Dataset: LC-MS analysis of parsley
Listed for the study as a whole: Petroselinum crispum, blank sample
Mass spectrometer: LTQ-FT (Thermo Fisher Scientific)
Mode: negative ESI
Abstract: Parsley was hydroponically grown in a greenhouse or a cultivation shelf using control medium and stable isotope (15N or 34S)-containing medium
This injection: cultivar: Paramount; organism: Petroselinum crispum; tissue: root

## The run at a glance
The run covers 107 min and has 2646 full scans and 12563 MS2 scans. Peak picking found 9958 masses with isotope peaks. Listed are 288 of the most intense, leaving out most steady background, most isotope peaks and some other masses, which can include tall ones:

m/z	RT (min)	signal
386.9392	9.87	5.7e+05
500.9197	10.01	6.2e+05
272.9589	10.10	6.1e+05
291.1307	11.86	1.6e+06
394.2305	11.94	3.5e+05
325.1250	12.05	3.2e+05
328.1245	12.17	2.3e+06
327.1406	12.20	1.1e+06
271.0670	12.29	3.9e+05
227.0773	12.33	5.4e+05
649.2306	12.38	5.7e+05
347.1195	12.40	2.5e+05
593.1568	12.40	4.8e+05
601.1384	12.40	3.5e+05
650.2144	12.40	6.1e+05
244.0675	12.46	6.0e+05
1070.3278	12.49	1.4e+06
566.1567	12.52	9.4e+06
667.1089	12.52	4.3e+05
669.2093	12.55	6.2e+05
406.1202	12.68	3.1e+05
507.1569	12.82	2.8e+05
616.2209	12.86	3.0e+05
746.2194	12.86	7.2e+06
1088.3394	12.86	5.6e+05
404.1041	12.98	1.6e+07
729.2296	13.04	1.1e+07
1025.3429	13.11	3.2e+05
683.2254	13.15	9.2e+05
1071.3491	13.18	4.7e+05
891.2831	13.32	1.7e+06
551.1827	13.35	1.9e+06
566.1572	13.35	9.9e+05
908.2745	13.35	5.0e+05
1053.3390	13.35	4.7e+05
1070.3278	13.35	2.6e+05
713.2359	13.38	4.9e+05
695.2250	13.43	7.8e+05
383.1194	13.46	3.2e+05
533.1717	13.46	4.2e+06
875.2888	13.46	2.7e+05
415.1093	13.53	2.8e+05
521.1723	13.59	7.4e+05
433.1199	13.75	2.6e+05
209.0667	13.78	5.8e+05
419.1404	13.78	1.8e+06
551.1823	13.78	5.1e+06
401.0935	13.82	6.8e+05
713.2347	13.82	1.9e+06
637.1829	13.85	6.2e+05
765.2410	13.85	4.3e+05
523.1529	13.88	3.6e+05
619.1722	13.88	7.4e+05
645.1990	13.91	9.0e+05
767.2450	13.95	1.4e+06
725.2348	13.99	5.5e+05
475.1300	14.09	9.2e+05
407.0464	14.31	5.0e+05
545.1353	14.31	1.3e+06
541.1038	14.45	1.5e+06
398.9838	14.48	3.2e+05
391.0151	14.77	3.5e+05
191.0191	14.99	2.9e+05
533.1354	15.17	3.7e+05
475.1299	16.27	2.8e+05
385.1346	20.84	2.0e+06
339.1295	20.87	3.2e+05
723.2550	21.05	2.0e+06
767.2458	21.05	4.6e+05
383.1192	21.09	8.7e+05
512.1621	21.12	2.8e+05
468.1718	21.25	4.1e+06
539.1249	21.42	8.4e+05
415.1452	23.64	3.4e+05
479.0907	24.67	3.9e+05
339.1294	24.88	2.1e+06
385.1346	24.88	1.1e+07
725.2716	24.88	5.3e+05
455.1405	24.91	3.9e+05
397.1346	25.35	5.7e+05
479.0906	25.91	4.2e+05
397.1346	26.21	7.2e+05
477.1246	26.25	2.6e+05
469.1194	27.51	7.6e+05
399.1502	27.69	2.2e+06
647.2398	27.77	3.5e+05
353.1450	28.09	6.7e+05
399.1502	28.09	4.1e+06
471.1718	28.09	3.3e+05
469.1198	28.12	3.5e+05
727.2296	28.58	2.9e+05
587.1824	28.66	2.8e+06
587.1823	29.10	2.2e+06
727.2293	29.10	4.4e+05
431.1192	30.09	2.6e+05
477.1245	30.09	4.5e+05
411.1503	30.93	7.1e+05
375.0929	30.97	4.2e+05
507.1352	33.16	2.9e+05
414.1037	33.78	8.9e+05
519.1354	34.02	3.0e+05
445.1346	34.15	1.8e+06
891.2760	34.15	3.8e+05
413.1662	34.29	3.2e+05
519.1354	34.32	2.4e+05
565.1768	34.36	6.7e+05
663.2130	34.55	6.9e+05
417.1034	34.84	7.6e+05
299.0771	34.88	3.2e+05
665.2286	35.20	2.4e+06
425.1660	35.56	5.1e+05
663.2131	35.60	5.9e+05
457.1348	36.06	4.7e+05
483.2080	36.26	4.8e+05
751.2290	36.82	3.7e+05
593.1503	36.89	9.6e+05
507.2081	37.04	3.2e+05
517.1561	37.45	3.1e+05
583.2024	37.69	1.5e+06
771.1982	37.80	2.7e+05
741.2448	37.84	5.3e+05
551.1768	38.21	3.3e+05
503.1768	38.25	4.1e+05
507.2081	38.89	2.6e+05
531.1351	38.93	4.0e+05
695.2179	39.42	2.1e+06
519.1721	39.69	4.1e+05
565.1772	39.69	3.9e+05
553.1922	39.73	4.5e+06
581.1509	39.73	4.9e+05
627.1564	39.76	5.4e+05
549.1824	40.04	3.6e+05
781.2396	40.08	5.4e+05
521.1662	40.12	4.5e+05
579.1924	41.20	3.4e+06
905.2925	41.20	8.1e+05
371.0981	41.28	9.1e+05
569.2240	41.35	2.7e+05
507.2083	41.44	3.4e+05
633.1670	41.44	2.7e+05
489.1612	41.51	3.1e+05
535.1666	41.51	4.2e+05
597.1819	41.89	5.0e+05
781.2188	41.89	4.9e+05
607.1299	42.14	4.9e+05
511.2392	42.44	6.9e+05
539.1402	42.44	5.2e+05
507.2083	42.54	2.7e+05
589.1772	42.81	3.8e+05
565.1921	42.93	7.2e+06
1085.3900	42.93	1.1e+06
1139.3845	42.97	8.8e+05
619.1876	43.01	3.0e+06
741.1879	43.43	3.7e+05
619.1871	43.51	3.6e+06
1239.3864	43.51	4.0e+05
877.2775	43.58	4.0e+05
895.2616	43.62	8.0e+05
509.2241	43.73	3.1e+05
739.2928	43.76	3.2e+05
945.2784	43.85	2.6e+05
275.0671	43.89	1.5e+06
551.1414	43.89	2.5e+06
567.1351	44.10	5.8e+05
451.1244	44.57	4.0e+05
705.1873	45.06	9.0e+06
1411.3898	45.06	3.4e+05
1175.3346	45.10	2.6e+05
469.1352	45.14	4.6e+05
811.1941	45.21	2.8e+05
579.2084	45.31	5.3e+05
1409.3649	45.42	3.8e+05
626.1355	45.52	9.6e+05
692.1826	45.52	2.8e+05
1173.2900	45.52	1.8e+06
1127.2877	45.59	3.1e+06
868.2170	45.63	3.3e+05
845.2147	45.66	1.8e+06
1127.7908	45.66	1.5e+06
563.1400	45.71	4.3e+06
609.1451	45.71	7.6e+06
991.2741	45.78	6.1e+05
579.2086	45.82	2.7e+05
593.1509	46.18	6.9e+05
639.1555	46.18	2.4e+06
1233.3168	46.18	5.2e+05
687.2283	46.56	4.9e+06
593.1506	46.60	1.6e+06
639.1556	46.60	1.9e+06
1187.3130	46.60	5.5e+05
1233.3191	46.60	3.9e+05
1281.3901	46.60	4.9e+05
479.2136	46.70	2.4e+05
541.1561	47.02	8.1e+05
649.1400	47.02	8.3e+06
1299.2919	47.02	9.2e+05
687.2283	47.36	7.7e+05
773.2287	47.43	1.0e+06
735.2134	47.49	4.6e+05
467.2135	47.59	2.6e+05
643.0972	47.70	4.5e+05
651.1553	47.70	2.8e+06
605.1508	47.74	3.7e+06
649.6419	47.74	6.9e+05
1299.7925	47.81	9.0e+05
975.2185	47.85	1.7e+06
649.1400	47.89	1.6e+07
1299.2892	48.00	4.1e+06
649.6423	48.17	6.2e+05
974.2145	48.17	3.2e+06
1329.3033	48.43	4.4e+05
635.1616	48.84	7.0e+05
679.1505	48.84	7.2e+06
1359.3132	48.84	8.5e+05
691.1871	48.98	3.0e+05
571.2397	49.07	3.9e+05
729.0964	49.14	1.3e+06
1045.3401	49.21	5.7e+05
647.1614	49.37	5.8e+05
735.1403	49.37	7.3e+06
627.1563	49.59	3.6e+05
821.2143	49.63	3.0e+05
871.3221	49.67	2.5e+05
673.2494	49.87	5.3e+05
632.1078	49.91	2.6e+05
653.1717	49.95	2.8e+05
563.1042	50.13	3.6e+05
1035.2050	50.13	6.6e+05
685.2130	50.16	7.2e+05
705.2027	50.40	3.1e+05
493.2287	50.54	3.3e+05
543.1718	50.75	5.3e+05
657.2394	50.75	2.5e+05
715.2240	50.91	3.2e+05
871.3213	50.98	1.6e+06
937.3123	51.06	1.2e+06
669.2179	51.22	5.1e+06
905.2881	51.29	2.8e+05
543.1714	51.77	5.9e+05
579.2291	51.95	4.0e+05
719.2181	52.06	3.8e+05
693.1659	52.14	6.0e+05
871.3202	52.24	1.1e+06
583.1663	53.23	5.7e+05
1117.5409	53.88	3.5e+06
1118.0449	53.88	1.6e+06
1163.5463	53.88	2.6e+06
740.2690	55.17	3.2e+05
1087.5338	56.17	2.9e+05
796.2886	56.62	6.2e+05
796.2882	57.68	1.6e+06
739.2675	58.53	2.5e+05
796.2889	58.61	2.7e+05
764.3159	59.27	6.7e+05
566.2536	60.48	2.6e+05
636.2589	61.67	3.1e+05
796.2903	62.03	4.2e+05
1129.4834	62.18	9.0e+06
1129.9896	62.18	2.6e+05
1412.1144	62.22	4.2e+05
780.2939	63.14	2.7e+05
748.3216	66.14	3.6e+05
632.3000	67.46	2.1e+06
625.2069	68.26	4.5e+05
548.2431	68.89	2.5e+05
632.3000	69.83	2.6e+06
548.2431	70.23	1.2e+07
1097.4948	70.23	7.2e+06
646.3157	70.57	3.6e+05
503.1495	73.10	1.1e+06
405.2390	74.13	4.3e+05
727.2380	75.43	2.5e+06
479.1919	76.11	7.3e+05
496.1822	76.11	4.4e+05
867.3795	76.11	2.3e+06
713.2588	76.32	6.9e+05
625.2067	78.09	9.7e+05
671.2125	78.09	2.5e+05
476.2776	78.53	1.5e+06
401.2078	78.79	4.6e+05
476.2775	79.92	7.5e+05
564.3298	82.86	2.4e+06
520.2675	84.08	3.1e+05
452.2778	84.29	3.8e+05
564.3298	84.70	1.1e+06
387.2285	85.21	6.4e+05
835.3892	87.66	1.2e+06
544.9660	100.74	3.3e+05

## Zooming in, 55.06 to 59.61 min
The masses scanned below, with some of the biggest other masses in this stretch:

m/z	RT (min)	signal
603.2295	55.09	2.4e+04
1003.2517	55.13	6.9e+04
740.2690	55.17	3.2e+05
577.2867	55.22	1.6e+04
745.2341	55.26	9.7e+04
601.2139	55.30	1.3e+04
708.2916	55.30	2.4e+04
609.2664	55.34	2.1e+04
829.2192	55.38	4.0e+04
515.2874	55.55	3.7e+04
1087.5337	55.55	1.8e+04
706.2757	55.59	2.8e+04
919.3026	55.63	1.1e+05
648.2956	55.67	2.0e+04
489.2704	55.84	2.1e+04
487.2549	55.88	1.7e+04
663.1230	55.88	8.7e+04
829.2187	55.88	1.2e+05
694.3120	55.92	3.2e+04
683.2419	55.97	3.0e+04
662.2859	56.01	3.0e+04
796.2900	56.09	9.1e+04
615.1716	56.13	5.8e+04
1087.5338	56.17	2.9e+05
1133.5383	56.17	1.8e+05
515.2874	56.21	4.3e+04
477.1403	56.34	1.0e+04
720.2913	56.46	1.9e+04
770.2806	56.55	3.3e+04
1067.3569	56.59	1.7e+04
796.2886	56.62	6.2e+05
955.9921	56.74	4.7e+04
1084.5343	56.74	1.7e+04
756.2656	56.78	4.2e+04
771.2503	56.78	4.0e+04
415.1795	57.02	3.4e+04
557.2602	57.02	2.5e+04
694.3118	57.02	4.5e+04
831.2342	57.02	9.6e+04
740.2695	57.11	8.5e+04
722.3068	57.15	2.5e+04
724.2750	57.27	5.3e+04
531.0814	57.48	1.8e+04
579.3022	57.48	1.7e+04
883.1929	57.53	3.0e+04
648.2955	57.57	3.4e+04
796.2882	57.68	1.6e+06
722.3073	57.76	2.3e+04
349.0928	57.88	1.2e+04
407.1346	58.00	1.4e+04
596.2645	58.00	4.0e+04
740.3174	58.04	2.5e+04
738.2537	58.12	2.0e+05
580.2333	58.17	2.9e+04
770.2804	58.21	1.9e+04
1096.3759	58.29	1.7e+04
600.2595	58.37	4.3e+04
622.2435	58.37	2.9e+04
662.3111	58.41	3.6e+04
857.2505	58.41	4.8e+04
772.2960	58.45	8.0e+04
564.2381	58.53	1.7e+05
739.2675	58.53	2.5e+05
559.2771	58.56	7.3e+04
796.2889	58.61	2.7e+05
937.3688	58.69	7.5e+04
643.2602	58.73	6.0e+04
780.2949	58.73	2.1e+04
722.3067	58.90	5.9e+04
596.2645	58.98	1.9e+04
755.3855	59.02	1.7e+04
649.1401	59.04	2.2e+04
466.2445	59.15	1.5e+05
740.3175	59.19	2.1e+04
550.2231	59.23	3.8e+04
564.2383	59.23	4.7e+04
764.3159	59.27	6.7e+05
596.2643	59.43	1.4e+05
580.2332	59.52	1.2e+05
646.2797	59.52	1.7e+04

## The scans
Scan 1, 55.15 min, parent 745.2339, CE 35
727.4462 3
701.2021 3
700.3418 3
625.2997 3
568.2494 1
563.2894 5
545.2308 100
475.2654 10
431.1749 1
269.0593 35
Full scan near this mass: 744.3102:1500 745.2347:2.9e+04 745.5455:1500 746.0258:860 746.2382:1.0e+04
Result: Tentative formulas, best first: C47H38FN2O2S2-, score 0.08.

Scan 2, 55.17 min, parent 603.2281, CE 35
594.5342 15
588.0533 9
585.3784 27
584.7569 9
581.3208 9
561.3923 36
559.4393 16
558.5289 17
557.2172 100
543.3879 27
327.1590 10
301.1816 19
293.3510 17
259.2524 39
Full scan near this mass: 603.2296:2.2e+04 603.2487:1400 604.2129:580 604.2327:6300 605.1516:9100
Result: Ion formula probably C27H39O15-. Some main peaks are unassigned, so the spectrum may be mixed.

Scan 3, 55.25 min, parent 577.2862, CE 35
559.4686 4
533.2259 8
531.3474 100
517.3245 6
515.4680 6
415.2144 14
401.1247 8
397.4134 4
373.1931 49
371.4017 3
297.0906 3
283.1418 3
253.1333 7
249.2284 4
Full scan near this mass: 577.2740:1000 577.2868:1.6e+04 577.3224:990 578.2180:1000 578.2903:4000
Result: Ion formula probably C27H45O13-. A better scan would help confirm this. Some main peaks are unassigned, so the spectrum may be mixed.

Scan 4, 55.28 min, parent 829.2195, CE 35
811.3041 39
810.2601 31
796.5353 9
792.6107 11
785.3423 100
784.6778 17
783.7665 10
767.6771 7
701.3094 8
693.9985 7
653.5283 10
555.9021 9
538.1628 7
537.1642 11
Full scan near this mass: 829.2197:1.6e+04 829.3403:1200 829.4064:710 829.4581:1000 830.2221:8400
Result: Ion formula probably C39H41O20-. Some main peaks are unassigned, so the spectrum may be mixed.

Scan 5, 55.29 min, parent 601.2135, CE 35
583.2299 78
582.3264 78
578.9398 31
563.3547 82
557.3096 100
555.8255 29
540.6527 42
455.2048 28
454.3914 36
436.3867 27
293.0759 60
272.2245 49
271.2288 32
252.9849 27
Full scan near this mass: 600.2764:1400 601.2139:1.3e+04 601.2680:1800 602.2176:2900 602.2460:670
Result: Ion formula probably C27H37O15-. Some main peaks are unassigned, so the spectrum may be mixed.

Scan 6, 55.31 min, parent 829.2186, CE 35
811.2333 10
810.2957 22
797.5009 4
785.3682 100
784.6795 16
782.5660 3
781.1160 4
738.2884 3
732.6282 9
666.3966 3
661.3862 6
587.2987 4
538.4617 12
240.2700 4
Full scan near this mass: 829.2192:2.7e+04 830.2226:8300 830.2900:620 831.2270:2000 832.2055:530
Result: Ion formula probably C39H41O20-. A better scan would help confirm this. Some main peaks are unassigned, so the spectrum may be mixed.

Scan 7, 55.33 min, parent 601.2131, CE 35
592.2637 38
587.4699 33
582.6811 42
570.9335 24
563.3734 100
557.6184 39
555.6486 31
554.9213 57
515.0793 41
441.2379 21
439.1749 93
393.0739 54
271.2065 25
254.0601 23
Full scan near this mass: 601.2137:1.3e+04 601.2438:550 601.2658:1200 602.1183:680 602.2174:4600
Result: Ion formula probably C27H37O15-. Some main peaks are unassigned, so the spectrum may be mixed.

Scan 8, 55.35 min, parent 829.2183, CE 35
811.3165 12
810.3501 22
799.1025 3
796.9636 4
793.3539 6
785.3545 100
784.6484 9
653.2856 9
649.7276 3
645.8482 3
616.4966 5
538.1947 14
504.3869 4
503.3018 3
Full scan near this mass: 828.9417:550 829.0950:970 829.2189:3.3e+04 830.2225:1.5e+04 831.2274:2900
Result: Ion formula probably C39H41O20-. Some main peaks are unassigned, so the spectrum may be mixed.

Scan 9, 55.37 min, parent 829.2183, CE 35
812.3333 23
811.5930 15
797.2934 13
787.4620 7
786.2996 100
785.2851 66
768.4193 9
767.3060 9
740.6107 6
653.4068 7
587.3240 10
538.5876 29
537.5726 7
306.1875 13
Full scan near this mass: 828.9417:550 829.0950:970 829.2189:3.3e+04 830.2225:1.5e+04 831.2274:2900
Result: Ion formula probably C39H41O20-. Some main peaks are unassigned, so the spectrum may be mixed.

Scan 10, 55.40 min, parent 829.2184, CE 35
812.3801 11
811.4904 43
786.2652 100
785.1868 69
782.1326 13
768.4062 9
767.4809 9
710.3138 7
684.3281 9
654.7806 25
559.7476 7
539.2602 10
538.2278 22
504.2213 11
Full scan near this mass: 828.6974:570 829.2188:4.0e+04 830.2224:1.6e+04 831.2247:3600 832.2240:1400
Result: Ion formula probably C39H41O20-. Some main peaks are unassigned, so the spectrum may be mixed.

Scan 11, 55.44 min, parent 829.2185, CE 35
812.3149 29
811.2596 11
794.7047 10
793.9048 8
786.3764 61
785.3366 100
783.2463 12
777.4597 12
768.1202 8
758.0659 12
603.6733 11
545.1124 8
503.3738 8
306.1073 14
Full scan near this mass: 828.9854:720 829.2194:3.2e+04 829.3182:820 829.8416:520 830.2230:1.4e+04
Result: Ion formula probably C39H41O20-. Some main peaks are unassigned, so the spectrum may be mixed.

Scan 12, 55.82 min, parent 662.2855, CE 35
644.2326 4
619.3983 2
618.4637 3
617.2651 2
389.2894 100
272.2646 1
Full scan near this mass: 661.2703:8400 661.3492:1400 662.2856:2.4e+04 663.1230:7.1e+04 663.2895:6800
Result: Tentative formulas, best first: C37H45NO8P-, score 0.21.

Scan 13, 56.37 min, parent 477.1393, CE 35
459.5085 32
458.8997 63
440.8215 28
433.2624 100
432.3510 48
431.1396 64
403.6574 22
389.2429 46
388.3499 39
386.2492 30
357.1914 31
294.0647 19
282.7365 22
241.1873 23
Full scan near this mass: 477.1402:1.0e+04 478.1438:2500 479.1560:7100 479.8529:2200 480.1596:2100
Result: Ion formula probably C23H25O11-. A better scan would help confirm this. Some main peaks are unassigned, so the spectrum may be mixed.

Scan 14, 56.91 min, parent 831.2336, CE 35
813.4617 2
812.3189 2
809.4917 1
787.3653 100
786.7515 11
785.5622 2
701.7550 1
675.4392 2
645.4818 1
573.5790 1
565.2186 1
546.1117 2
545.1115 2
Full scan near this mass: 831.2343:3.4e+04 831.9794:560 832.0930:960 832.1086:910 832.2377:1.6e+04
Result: Ion formula probably C39H43O20-. A better scan would help confirm this. Some main peaks are unassigned, so the spectrum may be mixed.

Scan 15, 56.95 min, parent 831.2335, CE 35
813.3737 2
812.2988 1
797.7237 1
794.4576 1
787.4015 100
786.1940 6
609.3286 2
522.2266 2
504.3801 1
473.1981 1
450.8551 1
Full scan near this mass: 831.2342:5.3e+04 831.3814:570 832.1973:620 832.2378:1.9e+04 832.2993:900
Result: Ion formula probably C39H43O20-. A better scan would help confirm this. Some main peaks are unassigned, so the spectrum may be mixed.

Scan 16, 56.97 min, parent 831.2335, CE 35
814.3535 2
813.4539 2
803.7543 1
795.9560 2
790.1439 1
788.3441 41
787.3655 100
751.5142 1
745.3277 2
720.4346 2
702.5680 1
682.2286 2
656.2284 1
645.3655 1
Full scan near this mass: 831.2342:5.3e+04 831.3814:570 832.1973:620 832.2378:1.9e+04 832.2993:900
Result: Ion formula probably C39H43O20-. A better scan would help confirm this. Some main peaks are unassigned, so the spectrum may be mixed.

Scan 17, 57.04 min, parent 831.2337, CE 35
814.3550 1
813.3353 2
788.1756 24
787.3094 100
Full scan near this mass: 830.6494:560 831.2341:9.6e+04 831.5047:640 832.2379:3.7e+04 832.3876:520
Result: Ion formula probably C39H43O20-. A better scan would help confirm this. Some main peaks are unassigned, so the spectrum may be mixed.

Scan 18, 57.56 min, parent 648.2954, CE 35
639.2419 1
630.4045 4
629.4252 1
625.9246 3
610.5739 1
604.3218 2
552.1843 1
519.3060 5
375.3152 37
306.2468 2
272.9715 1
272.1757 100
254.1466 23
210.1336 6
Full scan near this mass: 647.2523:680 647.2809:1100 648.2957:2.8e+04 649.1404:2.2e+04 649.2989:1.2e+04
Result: Tentative formulas, best first: C32H46N3O9S-, score 0.09.

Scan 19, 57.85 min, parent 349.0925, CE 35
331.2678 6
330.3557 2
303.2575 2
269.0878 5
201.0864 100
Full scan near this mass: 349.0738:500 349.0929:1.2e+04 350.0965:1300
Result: Ion formula probably C17H17O8-. A better scan would help confirm this. Some main peaks are unassigned, so the spectrum may be mixed.

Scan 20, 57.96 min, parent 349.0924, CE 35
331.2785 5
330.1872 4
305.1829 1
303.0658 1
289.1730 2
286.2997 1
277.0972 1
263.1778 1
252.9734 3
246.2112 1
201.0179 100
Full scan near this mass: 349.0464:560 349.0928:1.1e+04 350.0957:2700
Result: Ion formula probably C17H17O8-.

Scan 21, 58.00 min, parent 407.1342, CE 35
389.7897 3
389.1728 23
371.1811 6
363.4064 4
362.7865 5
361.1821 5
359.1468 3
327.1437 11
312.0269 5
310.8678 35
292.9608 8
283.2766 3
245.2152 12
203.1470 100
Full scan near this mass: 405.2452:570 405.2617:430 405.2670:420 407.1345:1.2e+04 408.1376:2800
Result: Ion formula probably C20H23O9-. Some main peaks are unassigned, so the spectrum may be mixed.

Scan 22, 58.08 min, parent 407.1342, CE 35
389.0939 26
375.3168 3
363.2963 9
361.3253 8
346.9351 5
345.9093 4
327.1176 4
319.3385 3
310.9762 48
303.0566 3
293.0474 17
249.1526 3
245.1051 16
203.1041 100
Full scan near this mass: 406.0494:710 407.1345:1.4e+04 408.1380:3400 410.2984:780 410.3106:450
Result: Ion formula probably C20H23O9-. A better scan would help confirm this. Some main peaks are unassigned, so the spectrum may be mixed.

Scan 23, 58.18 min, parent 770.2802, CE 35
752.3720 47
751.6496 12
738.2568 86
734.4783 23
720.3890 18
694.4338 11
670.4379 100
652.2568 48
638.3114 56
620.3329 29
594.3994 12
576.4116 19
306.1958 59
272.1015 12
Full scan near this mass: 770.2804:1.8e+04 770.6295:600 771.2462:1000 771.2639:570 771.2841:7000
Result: Losses from the precursor: CH4O to 738.2568.

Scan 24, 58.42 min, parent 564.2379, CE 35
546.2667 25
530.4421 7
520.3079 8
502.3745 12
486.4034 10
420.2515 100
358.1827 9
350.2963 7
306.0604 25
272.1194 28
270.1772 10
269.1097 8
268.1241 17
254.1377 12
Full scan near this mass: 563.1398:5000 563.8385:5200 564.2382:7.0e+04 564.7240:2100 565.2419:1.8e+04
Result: Tentative formulas, best first: C27H38N3O8S-, score 0.24.

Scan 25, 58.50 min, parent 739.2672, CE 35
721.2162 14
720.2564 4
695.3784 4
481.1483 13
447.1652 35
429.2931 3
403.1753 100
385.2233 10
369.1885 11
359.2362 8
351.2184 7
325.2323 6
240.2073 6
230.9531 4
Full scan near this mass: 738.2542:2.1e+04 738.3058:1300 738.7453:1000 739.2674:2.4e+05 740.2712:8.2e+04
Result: Not annotated.

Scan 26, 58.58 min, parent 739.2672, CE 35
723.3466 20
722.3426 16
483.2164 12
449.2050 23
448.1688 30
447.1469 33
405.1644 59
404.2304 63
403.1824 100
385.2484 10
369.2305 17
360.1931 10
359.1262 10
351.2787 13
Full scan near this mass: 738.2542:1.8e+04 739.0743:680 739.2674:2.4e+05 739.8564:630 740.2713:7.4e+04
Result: Not annotated.

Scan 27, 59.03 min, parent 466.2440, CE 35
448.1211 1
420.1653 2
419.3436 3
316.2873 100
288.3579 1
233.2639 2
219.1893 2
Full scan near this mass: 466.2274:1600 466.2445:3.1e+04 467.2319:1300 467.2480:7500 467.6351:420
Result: Composition C24H36NO8-; not identified further. A better scan would help confirm this. Some main peaks are unassigned, so the spectrum may be mixed.

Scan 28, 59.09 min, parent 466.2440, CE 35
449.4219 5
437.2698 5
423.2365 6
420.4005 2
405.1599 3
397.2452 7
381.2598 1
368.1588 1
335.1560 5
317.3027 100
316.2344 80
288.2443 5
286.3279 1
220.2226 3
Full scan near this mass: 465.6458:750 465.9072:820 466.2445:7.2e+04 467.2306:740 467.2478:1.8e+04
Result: Composition C24H36NO8-; not identified further. A better scan would help confirm this. Some main peaks are unassigned, so the spectrum may be mixed.

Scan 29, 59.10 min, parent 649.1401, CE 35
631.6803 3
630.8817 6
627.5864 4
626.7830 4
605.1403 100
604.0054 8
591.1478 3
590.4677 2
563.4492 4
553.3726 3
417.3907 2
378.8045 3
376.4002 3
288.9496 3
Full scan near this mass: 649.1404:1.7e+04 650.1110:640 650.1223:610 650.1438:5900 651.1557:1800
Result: Ion formula probably C29H29O17-. A better scan would help confirm this. Some main peaks are unassigned, so the spectrum may be mixed.

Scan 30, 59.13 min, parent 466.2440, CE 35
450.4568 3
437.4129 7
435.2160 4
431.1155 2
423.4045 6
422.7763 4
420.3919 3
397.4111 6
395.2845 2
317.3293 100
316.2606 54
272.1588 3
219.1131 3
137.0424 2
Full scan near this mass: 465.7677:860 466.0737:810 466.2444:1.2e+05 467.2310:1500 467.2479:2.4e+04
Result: Composition C24H36NO8-; not identified further. A better scan would help confirm this. Some main peaks are unassigned, so the spectrum may be mixed.

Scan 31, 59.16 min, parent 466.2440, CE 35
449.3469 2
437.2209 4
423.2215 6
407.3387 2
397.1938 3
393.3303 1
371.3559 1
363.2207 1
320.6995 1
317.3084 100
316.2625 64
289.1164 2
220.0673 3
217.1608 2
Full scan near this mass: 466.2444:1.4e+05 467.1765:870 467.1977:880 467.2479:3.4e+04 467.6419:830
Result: Composition C24H36NO8-; not identified further. A better scan would help confirm this. Some main peaks are unassigned, so the spectrum may be mixed.

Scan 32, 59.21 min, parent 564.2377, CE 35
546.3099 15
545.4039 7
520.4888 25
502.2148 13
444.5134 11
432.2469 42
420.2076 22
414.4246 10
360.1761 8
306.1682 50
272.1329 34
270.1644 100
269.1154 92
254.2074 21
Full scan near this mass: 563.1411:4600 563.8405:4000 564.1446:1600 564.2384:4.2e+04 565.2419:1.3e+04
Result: Tentative formulas, best first: C27H38N3O8S-, score 0.32.

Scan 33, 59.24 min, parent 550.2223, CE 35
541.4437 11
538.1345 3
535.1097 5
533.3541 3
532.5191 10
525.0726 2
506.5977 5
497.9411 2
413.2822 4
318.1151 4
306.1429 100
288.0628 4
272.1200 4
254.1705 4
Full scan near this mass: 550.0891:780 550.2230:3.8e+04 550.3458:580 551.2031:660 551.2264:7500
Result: Tentative formulas, best first: C26H36N3O8S-, score 0.25.

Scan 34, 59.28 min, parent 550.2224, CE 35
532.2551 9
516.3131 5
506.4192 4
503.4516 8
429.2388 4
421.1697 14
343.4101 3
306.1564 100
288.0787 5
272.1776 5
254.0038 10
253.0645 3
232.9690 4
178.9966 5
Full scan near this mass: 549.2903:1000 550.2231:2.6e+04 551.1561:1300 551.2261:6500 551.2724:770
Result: Tentative formulas, best first: C26H36N3O8S-, score 0.10.

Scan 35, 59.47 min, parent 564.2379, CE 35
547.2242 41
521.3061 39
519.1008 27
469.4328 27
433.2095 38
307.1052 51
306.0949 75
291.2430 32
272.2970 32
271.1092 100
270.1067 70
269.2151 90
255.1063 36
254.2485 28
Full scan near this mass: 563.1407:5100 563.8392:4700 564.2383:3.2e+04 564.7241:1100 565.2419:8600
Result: Tentative formulas, best first: C27H38N3O8S-, score 0.18.

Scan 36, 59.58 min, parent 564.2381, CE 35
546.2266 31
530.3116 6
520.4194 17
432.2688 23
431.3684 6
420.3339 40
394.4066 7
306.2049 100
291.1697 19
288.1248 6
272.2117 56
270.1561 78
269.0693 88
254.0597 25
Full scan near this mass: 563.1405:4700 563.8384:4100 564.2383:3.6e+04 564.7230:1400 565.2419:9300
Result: Losses from the precursor: H2O to 546.2266. Tentative formulas, best first: C27H38N3O8S-, score 0.41.

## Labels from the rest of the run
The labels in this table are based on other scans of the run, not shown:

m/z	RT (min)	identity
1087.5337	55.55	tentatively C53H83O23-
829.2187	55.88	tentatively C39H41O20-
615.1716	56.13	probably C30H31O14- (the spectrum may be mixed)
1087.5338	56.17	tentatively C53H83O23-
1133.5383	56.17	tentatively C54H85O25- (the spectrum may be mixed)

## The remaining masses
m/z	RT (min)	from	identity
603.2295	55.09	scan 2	tentatively C27H39O15- (the spectrum may be mixed)
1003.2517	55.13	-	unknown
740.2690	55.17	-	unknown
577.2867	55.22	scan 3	tentatively C27H45O13- (the spectrum may be mixed)
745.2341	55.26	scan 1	unknown
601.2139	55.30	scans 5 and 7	tentatively C27H37O15- (the spectrum may be mixed)
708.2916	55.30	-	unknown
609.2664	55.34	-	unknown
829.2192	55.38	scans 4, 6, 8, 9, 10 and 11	tentatively C39H41O20- (the spectrum may be mixed)
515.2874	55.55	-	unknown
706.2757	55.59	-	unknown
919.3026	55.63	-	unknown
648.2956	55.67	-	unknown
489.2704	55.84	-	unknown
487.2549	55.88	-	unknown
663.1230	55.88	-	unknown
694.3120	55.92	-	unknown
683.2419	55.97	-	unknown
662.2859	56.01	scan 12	unknown
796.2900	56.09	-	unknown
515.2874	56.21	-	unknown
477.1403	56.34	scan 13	tentatively C23H25O11- (the spectrum may be mixed)
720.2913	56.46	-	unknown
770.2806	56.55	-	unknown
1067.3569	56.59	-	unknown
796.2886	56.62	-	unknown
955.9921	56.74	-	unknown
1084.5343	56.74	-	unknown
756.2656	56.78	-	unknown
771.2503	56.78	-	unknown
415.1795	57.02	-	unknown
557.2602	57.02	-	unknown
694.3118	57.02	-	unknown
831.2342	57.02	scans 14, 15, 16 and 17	tentatively C39H43O20- (the spectrum may be mixed)
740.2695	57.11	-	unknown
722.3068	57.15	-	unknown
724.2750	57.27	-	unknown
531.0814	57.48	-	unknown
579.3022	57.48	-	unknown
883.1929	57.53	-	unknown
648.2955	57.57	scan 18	unknown
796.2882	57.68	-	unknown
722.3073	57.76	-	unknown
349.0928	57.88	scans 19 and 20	tentatively C17H17O8- (the spectrum may be mixed)
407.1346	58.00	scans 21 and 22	tentatively C20H23O9- (the spectrum may be mixed)
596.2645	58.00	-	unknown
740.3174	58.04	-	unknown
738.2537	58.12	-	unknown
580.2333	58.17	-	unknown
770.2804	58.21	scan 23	unknown
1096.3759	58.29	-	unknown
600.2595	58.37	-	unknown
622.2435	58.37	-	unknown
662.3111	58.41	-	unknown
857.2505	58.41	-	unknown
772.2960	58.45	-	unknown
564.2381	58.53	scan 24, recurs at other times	unknown (perhaps background, or a peak's tail)
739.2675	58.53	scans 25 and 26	unknown
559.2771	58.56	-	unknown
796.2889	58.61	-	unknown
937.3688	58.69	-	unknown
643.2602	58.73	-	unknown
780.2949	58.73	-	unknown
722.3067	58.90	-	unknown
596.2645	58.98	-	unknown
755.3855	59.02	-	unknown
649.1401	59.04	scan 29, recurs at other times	tentatively C29H29O17- (the spectrum may be mixed) (perhaps background, or a peak's tail)
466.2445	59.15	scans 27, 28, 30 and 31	probably C24H36NO8- (the spectrum may be mixed)
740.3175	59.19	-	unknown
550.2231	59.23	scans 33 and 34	unknown
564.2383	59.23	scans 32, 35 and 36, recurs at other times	unknown (perhaps background, or a peak's tail)
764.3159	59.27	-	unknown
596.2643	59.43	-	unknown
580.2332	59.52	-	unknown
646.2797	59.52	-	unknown